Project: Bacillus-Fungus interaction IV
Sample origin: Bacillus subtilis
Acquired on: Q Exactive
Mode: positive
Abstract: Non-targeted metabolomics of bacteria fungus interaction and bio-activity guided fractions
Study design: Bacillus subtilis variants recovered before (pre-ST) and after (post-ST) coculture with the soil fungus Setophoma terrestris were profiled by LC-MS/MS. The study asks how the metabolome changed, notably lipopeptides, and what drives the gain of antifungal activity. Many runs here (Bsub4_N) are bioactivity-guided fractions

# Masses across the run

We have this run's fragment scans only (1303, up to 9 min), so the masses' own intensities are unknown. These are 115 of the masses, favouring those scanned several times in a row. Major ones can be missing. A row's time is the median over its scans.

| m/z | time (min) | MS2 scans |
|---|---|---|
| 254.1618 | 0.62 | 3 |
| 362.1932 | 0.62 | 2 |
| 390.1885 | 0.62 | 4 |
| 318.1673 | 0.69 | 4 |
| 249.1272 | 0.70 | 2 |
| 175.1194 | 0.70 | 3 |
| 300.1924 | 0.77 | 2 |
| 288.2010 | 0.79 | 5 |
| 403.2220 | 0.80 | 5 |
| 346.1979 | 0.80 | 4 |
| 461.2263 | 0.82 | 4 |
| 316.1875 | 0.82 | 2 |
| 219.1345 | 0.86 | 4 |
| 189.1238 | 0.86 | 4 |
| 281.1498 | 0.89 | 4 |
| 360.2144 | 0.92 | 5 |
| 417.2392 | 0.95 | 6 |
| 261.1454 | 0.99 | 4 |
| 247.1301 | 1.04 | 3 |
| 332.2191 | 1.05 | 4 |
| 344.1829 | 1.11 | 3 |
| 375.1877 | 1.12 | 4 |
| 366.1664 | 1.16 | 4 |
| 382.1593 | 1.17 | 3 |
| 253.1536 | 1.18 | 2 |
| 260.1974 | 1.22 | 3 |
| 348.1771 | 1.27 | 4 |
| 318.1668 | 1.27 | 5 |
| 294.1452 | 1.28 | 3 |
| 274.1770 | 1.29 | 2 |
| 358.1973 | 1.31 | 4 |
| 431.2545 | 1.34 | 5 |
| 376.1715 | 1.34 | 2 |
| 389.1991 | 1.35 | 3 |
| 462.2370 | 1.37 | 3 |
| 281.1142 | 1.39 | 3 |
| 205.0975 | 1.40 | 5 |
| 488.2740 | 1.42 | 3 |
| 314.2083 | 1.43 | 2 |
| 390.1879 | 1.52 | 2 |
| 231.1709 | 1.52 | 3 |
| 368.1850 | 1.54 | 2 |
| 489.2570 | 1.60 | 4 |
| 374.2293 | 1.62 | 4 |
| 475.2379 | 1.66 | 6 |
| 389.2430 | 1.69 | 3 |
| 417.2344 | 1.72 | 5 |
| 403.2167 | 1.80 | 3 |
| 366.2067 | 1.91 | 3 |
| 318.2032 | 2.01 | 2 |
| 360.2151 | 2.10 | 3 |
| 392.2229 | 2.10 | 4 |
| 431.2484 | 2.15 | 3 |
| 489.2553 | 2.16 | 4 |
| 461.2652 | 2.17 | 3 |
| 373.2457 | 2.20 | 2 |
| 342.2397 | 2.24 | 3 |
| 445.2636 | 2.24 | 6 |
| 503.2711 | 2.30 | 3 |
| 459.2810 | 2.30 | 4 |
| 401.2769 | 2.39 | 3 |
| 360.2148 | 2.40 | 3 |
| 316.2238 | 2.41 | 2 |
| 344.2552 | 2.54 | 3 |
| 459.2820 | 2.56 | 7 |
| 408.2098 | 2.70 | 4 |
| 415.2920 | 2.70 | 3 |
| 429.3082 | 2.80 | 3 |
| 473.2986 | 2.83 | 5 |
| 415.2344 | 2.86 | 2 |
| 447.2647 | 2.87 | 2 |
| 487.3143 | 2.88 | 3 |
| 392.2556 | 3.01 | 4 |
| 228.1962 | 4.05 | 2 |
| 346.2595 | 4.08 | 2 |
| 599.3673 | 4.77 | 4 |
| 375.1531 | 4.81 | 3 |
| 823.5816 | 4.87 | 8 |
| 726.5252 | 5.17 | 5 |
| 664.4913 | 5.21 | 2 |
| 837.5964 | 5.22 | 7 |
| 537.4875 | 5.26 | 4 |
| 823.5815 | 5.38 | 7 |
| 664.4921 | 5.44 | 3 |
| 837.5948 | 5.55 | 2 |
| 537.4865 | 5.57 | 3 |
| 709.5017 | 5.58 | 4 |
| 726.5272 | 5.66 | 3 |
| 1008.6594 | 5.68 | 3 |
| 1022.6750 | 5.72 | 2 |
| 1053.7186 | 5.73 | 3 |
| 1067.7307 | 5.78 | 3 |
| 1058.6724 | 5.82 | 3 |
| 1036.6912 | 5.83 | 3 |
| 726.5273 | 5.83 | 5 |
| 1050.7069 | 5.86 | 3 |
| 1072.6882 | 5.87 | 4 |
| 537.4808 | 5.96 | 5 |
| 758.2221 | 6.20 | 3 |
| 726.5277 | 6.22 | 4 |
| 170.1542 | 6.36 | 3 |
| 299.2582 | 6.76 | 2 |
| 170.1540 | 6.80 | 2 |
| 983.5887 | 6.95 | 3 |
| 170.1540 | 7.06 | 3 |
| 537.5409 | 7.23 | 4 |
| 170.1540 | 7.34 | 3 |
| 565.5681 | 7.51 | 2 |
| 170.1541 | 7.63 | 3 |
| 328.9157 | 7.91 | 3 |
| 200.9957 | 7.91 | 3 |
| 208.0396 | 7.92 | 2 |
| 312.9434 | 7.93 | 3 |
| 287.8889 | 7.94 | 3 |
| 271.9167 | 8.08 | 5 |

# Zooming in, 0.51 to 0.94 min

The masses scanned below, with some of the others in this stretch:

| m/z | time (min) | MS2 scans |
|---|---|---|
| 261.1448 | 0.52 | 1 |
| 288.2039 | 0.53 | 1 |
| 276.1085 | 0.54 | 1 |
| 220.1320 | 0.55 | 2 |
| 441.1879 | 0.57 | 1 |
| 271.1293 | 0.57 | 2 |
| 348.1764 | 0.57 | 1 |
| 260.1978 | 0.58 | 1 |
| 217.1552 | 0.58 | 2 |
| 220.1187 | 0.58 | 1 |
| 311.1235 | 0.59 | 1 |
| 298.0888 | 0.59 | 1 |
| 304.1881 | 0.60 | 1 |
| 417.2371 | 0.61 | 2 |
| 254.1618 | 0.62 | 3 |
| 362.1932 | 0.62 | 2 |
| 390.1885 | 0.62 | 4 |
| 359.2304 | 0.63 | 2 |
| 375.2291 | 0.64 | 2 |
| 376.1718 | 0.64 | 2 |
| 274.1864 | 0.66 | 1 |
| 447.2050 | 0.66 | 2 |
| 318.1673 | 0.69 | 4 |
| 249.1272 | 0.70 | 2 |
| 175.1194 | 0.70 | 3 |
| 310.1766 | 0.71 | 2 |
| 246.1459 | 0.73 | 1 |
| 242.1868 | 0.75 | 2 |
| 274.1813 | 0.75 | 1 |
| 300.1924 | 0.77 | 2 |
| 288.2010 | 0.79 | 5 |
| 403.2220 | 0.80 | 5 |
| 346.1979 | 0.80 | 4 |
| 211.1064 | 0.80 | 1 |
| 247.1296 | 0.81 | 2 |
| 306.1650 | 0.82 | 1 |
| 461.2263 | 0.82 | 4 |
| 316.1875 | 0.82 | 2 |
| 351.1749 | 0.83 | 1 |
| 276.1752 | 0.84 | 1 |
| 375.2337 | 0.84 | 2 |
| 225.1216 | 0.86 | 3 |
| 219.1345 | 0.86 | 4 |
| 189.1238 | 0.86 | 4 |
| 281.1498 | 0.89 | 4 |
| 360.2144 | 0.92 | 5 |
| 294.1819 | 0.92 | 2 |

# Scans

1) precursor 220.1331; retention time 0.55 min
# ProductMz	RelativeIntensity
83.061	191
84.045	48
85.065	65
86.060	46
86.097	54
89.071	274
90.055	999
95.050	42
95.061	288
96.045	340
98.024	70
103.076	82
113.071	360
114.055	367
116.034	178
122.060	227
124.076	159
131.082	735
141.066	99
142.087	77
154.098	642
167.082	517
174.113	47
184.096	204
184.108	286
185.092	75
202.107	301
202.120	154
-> Fragments with one fitting formula: 114.055 C5H8NO2+, 98.024 C4H4NO2+, 90.055 C3H8NO2+, 86.097 C5H12N+, 85.065 C5H9O+, 83.061 C4H7N2+. No formula scored well. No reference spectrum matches.

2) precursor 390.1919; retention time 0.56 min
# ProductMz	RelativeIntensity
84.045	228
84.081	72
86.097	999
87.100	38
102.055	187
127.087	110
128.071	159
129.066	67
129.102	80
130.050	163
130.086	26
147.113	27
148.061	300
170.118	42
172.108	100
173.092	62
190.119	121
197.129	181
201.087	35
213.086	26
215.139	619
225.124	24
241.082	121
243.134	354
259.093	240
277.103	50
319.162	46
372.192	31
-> Fragments with one fitting formula: 173.092 C7H13N2O3+, 172.108 C7H14N3O2+, 130.050 C5H8NO3+, 129.066 C5H9N2O2+, 102.055 C4H8NO2+, 86.097 C5H12N+, 84.081 C5H10N+, 84.045 C4H6NO+. Possible markers: 86.097 (leucine or isoleucine immonium), 84.045 (glutamate or glutamine fragment). No formula scored well. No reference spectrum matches.

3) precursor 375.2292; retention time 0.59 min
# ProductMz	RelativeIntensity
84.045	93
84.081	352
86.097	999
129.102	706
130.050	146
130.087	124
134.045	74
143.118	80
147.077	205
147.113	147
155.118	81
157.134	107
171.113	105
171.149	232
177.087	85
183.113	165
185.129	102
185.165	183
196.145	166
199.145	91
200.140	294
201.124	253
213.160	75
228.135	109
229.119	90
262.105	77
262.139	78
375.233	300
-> Candidate ion formulas, none certain: C21H31N2O4+ 0.62. The first would be C21H30N2O4 as [M+H]+. Assuming C21H31N2O4+: fragments: 229.119 C10H17N2O4+, 213.160 C11H21N2O2+, 201.124 C9H17N2O3+, 199.145 C10H19N2O2+, 185.165 C10H21N2O+, 185.129 C9H17N2O2+, 183.113 C9H15N2O2+, 177.087 C6H13N2O4+, 171.149 C9H19N2O+, 171.113 C8H15N2O2+, 157.134 C8H17N2O+, 155.118 C8H15N2O+, 147.113 C6H15N2O2+, 147.077 C5H11N2O3+, 143.118 C7H15N2O+, 134.045 C4H8NO4+, 130.087 C6H12NO2+, 130.050 C5H8NO3+, 129.102 C6H13N2O+, 86.097 C5H12N+, 84.081 C5H10N+, 84.045 C4H6NO+. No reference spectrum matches.

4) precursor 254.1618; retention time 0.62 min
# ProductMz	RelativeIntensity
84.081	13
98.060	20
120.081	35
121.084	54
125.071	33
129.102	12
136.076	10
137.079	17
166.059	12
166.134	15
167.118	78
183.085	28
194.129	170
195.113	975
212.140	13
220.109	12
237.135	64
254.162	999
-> [M+H]+ of C11H19N5O2; a weak lead is Verpacamide A, NC(N)=NCCCC1NC(=O)C2CCCN2C1=O or something close to it. (p = 0.60). Likely class: Carboxylic acids and derivatives.
Assigned peaks:
- 167.118 C9H15N2O+
- 194.129 C10H16N3O+
- 195.113 C10H15N2O2+
- 237.135 C11H17N4O2+
- 254.162 C11H20N5O2+ precursor

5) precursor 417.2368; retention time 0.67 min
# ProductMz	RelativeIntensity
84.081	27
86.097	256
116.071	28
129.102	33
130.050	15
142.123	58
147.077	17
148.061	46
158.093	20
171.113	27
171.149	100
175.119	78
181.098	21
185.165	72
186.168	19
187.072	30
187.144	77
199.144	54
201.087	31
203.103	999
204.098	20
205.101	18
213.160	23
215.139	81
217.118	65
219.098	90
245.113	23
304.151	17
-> Fragments with one fitting formula: 86.097 C5H12N+. Possible markers: 86.097 (leucine or isoleucine immonium). Candidate ion formulas, none certain: C23H33N2O5+ 0.18. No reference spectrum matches.

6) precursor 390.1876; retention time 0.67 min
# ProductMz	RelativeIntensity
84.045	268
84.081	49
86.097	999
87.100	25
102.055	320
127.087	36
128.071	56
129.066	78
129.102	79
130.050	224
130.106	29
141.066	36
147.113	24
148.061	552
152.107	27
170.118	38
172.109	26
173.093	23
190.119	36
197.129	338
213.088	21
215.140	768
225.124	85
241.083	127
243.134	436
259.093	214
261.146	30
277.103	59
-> [M+H]+ of C16H27N3O8; a weak lead is Leu-Glu-Glu, CC(C)CC(N)C(=O)NC(CCC(=O)O)C(=O)NC(CCC(=O)O)C(=O)O or something close to it. (p = 0.52).
Assigned peaks:
- 84.045 C4H6NO+
- 84.081 C5H10N+
- 86.097 C5H12N+
- 102.055 C4H8NO2+
- 128.071 C6H10NO2+
- 129.066 C5H9N2O2+
- 129.102 C6H13N2O+
- 130.050 C5H8NO3+
- 148.061 C5H10NO4+
- 197.129 C10H17N2O2+
- 215.140 C10H19N2O3+
- 225.124 C11H17N2O3+
- 241.083 C10H13N2O5+
- 243.134 C11H19N2O4+
- 259.093 C10H15N2O6+
- 277.103 C10H17N2O7+
Structure candidates for C16H27N3O8 [M+H]+, most likely first:
- Leu-Glu-Glu, CC(C)CC(N)C(=O)NC(CCC(=O)O)C(=O)NC(CCC(=O)O)C(=O)O, p=0.40
- Ile-Glu-Glu, CCC(C)C(N)C(=O)NC(CCC(=O)O)C(=O)NC(CCC(=O)O)C(=O)O, p=0.06
- other, p=0.54

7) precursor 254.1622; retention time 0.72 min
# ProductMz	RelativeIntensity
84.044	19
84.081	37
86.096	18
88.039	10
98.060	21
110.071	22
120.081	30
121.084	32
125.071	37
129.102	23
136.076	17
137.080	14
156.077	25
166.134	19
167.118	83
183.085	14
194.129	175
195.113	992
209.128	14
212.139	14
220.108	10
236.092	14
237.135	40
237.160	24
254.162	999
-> [M+H]+ of C11H19N5O2; a weak lead is Verpacamide A, NC(N)=NCCCC1NC(=O)C2CCCN2C1=O or something close to it. (p = 0.59).
Assigned peaks:
- 167.118 C9H15N2O+
- 194.129 C10H16N3O+
- 195.113 C10H15N2O2+
- 237.135 C11H17N4O2+
- 254.162 C11H20N5O2+ precursor

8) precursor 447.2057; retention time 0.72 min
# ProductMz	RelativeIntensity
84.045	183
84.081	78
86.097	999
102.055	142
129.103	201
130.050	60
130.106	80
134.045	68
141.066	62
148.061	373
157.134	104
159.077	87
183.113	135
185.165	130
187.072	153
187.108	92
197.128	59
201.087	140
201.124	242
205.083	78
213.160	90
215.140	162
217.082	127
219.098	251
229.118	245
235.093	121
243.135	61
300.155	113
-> Fragments with one fitting formula: 159.077 C6H11N2O3+, 157.134 C8H17N2O+, 130.050 C5H8NO3+, 129.103 C6H13N2O+, 102.055 C4H8NO2+, 86.097 C5H12N+, 84.081 C5H10N+, 84.045 C4H6NO+. Possible markers: 86.097 (leucine or isoleucine immonium), 84.045 (glutamate or glutamine fragment). No formula scored well. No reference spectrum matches.

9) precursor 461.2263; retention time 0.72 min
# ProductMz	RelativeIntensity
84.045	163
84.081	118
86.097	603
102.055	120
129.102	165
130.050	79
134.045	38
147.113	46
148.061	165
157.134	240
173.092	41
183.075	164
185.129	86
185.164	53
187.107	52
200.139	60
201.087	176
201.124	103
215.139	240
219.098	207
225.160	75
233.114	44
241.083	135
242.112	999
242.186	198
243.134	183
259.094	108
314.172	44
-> Likely formula C19H32N4O9 ([M+H]+, ion C19H33N4O9+). A better scan would help confirm this. (p = 0.90).
Assigned peaks:
- 84.045 C4H6NO+
- 84.081 C5H10N+
- 86.097 C5H12N+
- 102.055 C4H8NO2+
- 129.102 C6H13N2O+
- 130.050 C5H8NO3+
- 147.113 C6H15N2O2+
- 148.061 C5H10NO4+
- 157.134 C8H17N2O+
- 173.092 C7H13N2O3+
- 185.129 C9H17N2O2+
- 185.164 C10H21N2O+
- 187.107 C8H15N2O3+
- 200.139 C9H18N3O2+
- 201.087 C8H13N2O4+
- 201.124 C9H17N2O3+
- 215.139 C10H19N2O3+
- 219.098 C8H15N2O5+
- 225.160 C12H21N2O2+
- 233.114 C9H17N2O5+
- 241.083 C10H13N2O5+
- 242.186 C12H24N3O2+
- 243.134 C11H19N2O4+
- 259.094 C10H15N2O6+
- 314.172 C14H24N3O5+

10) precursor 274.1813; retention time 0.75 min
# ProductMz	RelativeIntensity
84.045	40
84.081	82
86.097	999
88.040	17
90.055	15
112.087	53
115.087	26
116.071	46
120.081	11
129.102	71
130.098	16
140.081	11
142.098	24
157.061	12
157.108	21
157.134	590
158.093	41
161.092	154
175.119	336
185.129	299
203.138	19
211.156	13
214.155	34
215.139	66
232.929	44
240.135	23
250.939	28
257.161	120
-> Fragments with one fitting formula: 86.097 C5H12N+, 84.081 C5H10N+. Possible markers: 86.097 (leucine or isoleucine immonium). No formula scored well. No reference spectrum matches.

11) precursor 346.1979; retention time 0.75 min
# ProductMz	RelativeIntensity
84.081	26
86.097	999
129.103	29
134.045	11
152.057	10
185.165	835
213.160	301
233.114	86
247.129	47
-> Likely formula C15H27N3O6 ([M+H]+, ion C15H28N3O6+). (p = 1.00).
Assigned peaks:
- 86.097 C5H12N+
- 185.165 C10H21N2O+
- 213.160 C11H21N2O2+
- 233.114 C9H17N2O5+
- 247.129 C10H19N2O5+

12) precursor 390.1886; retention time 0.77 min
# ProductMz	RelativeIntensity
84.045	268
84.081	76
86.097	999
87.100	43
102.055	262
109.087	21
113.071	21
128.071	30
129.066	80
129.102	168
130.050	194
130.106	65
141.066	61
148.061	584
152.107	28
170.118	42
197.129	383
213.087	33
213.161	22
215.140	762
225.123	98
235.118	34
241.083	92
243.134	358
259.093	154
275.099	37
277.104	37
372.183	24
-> [M+H]+ of C16H27N3O8; a weak lead is Leu-Glu-Glu, CC(C)CC(N)C(=O)NC(CCC(=O)O)C(=O)NC(CCC(=O)O)C(=O)O or something close to it. (p = 0.52).
Assigned peaks:
- 84.045 C4H6NO+
- 84.081 C5H10N+
- 86.097 C5H12N+
- 102.055 C4H8NO2+
- 129.066 C5H9N2O2+
- 129.102 C6H13N2O+
- 130.050 C5H8NO3+
- 141.066 C6H9N2O2+
- 148.061 C5H10NO4+
- 170.118 C9H16NO2+
- 197.129 C10H17N2O2+
- 215.140 C10H19N2O3+
- 225.123 C11H17N2O3+
- 241.083 C10H13N2O5+
- 243.134 C11H19N2O4+
- 259.093 C10H15N2O6+
Structure candidates for C16H27N3O8 [M+H]+, most likely first:
- Leu-Glu-Glu, CC(C)CC(N)C(=O)NC(CCC(=O)O)C(=O)NC(CCC(=O)O)C(=O)O, p=0.40
- Ile-Glu-Glu, CCC(C)C(N)C(=O)NC(CCC(=O)O)C(=O)NC(CCC(=O)O)C(=O)O, p=0.06
- other, p=0.54

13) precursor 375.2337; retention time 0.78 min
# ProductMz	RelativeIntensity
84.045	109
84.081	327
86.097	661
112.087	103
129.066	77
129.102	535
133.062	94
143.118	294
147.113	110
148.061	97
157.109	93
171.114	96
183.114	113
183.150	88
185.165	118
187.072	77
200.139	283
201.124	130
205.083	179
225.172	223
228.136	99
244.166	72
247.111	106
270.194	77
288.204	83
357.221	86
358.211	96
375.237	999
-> Tentative composition C15H31N6O5+. A better scan would help confirm this. (p = 0.60).
Assigned peaks:
- 84.045 C4H6NO+
- 84.081 C5H10N+
- 86.097 C5H12N+
- 112.087 C5H10N3+
- 129.066 C5H9N2O2+
- 129.102 C6H13N2O+
- 133.062 C4H9N2O3+
- 143.118 C7H15N2O+
- 147.113 C6H15N2O2+
- 157.109 C6H13N4O+
- 171.114 C8H15N2O2+
- 183.114 C9H15N2O2+
- 183.150 C10H19N2O+
- 185.165 C10H21N2O+
- 200.139 C9H18N3O2+
- 201.124 C9H17N2O3+
- 225.172 C11H21N4O+
- 244.166 C11H22N3O3+
- 270.194 C12H24N5O2+
- 288.204 C12H26N5O3+
- 375.237 C15H31N6O5+ precursor

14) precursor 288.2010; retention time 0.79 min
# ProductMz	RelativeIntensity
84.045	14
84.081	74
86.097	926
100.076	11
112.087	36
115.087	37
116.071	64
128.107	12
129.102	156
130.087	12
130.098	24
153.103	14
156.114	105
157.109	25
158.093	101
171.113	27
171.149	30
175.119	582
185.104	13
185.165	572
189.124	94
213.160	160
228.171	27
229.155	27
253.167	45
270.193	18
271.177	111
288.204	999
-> Likely formula C12H25N5O3 ([M+H]+, ion C12H26N5O3+). (p = 0.98). Likely class: Carboxylic acids and derivatives.
Assigned peaks:
- 84.081 C5H10N+
- 86.097 C5H12N+
- 116.071 C5H10NO2+
- 129.102 C6H13N2O+
- 156.114 C7H14N3O+
- 158.093 C6H12N3O2+
- 175.119 C6H15N4O2+
- 185.165 C10H21N2O+
- 189.124 C8H17N2O3+
- 213.160 C11H21N2O2+
- 253.167 C12H21N4O2+
- 271.177 C12H23N4O3+
- 288.204 C12H26N5O3+ precursor
Structure candidates for C12H25N5O3 [M+H]+, most likely first:
- LR dipeptide, CC(C)CC(N)C(=O)NC(CCCN=C(N)N)C(=O)O, p=0.24
- isoleucylarginine, CCC(C)C(N)C(=O)NC(CCCN=C(N)N)C(=O)O, p=0.13
- other, p=0.63

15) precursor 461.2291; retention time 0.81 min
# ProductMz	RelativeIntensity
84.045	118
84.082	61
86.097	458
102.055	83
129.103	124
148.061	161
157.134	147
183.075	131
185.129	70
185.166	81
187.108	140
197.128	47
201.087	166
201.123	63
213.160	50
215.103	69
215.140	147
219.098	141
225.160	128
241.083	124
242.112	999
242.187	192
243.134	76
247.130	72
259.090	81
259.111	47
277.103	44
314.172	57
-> Fragments with one fitting formula: 157.134 C8H17N2O+, 129.103 C6H13N2O+, 102.055 C4H8NO2+, 86.097 C5H12N+, 84.082 C5H10N+, 84.045 C4H6NO+. Possible markers: 86.097 (leucine or isoleucine immonium). Candidate ion formulas, none certain: C24H33N2O7+ 0.24. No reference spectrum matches.

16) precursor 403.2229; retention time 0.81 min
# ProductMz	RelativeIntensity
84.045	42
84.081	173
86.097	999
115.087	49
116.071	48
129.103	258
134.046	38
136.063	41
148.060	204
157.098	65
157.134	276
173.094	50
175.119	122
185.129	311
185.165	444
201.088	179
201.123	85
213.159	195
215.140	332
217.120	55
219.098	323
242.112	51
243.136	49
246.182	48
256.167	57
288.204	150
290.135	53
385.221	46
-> Fragments with one fitting formula: 157.134 C8H17N2O+, 86.097 C5H12N+, 84.081 C5H10N+. Possible markers: 86.097 (leucine or isoleucine immonium), 84.081 (lysine or pipecolate immonium). Candidate ion formulas, none certain: C22H31N2O5+ 0.38. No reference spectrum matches.

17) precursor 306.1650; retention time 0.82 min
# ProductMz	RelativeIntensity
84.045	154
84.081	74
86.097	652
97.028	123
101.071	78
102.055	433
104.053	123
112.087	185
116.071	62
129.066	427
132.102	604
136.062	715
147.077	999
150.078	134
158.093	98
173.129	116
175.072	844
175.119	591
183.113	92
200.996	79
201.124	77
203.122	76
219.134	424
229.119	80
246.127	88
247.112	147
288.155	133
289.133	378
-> Neutral losses: H2O to 288.155. Fragments with one fitting formula: 158.093 C6H12N3O2+, 147.077 C5H11N2O3+, 129.066 C5H9N2O2+, 116.071 C5H10NO2+, 112.087 C5H10N3+, 102.055 C4H8NO2+, 101.071 C4H9N2O+, 86.097 C5H12N+, 84.081 C5H10N+, 84.045 C4H6NO+. Possible markers: 86.097 (leucine or isoleucine immonium), 84.045 (glutamate or glutamine fragment). No formula scored well. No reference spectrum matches.

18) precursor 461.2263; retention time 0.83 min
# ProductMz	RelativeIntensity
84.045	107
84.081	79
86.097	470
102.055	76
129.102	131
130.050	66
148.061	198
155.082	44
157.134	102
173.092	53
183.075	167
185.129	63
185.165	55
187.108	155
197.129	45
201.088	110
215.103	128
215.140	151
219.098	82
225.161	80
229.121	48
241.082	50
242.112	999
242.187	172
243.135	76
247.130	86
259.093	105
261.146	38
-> Tentative composition C19H33N4O9+. (p = 0.68).
Assigned peaks:
- 84.045 C4H6NO+
- 84.081 C5H10N+
- 86.097 C5H12N+
- 102.055 C4H8NO2+
- 129.102 C6H13N2O+
- 130.050 C5H8NO3+
- 148.061 C5H10NO4+
- 155.082 C7H11N2O2+
- 157.134 C8H17N2O+
- 173.092 C7H13N2O3+
- 185.129 C9H17N2O2+
- 185.165 C10H21N2O+
- 187.108 C8H15N2O3+
- 197.129 C10H17N2O2+
- 201.088 C8H13N2O4+
- 215.103 C9H15N2O4+
- 215.140 C10H19N2O3+
- 219.098 C8H15N2O5+
- 225.161 C12H21N2O2+
- 241.082 C10H13N2O5+
- 242.187 C12H24N3O2+
- 243.135 C11H19N2O4+
- 247.130 C10H19N2O5+
- 259.093 C10H15N2O6+

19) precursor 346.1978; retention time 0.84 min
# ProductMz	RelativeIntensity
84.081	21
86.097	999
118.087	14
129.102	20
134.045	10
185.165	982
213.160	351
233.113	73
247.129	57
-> Likely formula C15H27N3O6 ([M+H]+, ion C15H28N3O6+). (p = 1.00). Likely class: Polypeptides.
Assigned peaks:
- 86.097 C5H12N+
- 185.165 C10H21N2O+
- 213.160 C11H21N2O2+
- 233.113 C9H17N2O5+
- 247.129 C10H19N2O5+

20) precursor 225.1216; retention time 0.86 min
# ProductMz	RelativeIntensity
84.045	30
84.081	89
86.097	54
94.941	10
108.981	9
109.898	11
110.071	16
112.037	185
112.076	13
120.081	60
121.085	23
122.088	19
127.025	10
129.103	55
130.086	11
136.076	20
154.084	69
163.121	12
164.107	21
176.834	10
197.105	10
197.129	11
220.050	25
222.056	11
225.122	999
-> Likely formula C9H18N2O3 ([M+Na]+, ion C9H18N2NaO3+). (p = 0.82). Likely class: Carboxylic acids and derivatives.
Assigned peaks:
- 84.045 C4H6NO+
- 84.081 C5H10N+
- 86.097 C5H12N+
- 112.037 C3H7NNaO2+
- 112.076 C6H10NO+
- 120.081 C8H10N+
- 129.103 C6H13N2O+
- 130.086 C6H12NO2+
- 136.076 C8H10NO+
- 154.084 C6H13NNaO2+
- 163.121 C8H16N2Na+
- 225.122 C9H18N2NaO3+ precursor
Structure candidates for C9H18N2O3 [M+Na]+, most likely first:
- Ala-Leu, CC(C)CC(NC(=O)C(C)N)C(=O)O, p=0.23
- Leu-ala, CC(C)CC(N)C(=O)NC(C)C(=O)O, p=0.11
- Ala-Ile, CCC(C)C(NC(=O)C(C)N)C(=O)O, p=0.09
- H-ile-ala-oh, CCC(C)C(N)C(=O)NC(C)C(=O)O, p=0.08
- other, p=0.49

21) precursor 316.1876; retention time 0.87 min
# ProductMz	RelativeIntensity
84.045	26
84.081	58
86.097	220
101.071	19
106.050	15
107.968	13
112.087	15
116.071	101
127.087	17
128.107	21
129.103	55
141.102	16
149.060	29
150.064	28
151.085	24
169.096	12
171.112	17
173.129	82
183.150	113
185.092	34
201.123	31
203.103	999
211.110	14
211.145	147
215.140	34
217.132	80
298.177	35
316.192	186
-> [M+H]+ of C14H25N3O5; a weak lead is Ile-Pro-Ser, CCC(C)C(N)C(=O)N1CCCC1C(=O)NC(CO)C(=O)O or something close to it. (p = 0.52).
Assigned peaks:
- 84.081 C5H10N+
- 86.097 C5H12N+
- 116.071 C5H10NO2+
- 129.103 C6H13N2O+
- 173.129 C8H17N2O2+
- 183.150 C10H19N2O+
- 203.103 C8H15N2O4+
- 211.145 C11H19N2O2+
Structure candidates for C14H25N3O5 [M+H]+, most likely first:
- Ile-Pro-Ser, CCC(C)C(N)C(=O)N1CCCC1C(=O)NC(CO)C(=O)O, p=0.25
- Leu-Pro-Ser, CC(C)CC(N)C(=O)N1CCCC1C(=O)NC(CO)C(=O)O, p=0.20
- other, p=0.55

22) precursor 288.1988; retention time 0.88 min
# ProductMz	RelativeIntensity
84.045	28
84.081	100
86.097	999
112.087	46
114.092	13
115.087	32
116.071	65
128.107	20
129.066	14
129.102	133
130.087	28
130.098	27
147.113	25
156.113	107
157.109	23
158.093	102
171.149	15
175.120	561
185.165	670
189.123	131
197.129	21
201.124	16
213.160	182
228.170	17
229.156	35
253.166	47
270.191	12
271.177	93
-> Fragments with one fitting formula: 116.071 C5H10NO2+, 86.097 C5H12N+, 84.081 C5H10N+. Possible markers: 86.097 (leucine or isoleucine immonium). No formula scored well. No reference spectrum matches.

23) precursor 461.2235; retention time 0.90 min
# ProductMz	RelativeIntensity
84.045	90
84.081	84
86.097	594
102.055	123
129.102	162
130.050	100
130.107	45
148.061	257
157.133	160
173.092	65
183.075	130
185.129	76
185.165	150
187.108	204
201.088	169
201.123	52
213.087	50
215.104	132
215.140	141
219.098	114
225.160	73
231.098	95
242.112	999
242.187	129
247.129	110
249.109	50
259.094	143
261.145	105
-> Tentative composition C19H33N4O9+. (p = 0.68).
Assigned peaks:
- 84.045 C4H6NO+
- 84.081 C5H10N+
- 86.097 C5H12N+
- 102.055 C4H8NO2+
- 129.102 C6H13N2O+
- 130.050 C5H8NO3+
- 148.061 C5H10NO4+
- 157.133 C8H17N2O+
- 173.092 C7H13N2O3+
- 185.129 C9H17N2O2+
- 185.165 C10H21N2O+
- 187.108 C8H15N2O3+
- 201.088 C8H13N2O4+
- 201.123 C9H17N2O3+
- 213.087 C9H13N2O4+
- 215.104 C9H15N2O4+
- 215.140 C10H19N2O3+
- 219.098 C8H15N2O5+
- 225.160 C12H21N2O2+
- 231.098 C9H15N2O5+
- 242.187 C12H24N3O2+
- 247.129 C10H19N2O5+
- 249.109 C9H17N2O6+
- 259.094 C10H15N2O6+
- 261.145 C11H21N2O5+

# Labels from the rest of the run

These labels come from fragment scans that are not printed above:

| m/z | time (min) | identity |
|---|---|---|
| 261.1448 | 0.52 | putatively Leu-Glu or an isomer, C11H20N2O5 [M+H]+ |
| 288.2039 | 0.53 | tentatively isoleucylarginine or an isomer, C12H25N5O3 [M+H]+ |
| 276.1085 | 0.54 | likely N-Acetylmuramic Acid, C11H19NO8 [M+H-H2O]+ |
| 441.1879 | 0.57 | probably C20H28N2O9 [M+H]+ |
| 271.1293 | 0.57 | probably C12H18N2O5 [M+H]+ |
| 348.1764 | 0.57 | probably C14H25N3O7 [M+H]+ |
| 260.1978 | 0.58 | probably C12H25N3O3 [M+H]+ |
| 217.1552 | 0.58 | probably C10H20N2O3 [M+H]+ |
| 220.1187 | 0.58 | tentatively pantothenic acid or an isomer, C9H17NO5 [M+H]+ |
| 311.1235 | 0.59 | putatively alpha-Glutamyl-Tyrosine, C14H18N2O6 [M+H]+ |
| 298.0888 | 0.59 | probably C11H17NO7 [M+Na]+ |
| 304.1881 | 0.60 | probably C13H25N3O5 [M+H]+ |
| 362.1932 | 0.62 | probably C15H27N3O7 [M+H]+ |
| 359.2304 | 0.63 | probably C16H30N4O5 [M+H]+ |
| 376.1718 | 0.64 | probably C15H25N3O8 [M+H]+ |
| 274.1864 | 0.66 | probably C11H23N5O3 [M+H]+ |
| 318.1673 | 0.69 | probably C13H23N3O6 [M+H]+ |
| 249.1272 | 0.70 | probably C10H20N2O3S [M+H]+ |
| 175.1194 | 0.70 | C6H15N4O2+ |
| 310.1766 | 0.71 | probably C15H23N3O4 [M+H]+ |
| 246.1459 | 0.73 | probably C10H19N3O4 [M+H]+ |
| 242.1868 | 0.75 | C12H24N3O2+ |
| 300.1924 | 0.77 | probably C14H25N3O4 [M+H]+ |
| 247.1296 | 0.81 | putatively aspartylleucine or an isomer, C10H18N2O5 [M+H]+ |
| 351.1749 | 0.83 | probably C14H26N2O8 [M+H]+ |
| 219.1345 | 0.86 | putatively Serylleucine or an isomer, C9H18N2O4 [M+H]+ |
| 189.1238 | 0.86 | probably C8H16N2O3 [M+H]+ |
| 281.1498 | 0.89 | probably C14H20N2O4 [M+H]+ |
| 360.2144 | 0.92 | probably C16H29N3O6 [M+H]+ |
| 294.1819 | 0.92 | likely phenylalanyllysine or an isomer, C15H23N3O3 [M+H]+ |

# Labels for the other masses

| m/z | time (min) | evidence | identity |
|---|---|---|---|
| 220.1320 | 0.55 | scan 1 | no label |
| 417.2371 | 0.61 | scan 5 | no label |
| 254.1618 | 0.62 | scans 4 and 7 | tentatively Verpacamide A or an isomer, C11H19N5O2 [M+H]+ |
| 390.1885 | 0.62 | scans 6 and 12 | tentatively Leu-Glu-Glu or an isomer, C16H27N3O8 [M+H]+ |
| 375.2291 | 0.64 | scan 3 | no label |
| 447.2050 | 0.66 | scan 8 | no label |
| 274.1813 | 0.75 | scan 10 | no label |
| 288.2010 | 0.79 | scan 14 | probably C12H25N5O3 [M+H]+ |
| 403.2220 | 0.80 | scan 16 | no label |
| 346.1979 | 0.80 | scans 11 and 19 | probably C15H27N3O6 [M+H]+ |
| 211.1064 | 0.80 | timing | probably [M+Na]+ of the molecule that gives 189.1238 (C8H16N2O3) |
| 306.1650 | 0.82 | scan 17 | no label |
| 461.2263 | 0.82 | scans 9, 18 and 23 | probably C19H32N4O9 [M+H]+ |
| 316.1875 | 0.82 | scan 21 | tentatively Ile-Pro-Ser or an isomer, C14H25N3O5 [M+H]+ |
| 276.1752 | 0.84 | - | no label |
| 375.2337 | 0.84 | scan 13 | tentatively C15H31N6O5+ |
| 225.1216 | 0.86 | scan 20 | probably C9H18N2O3 [M+Na]+ |

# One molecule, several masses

- At 0.86 min, 2 masses probably come from one molecule, C8H16N2O3: 189.1238 [M+H]+ and 211.1064 [M+Na]+.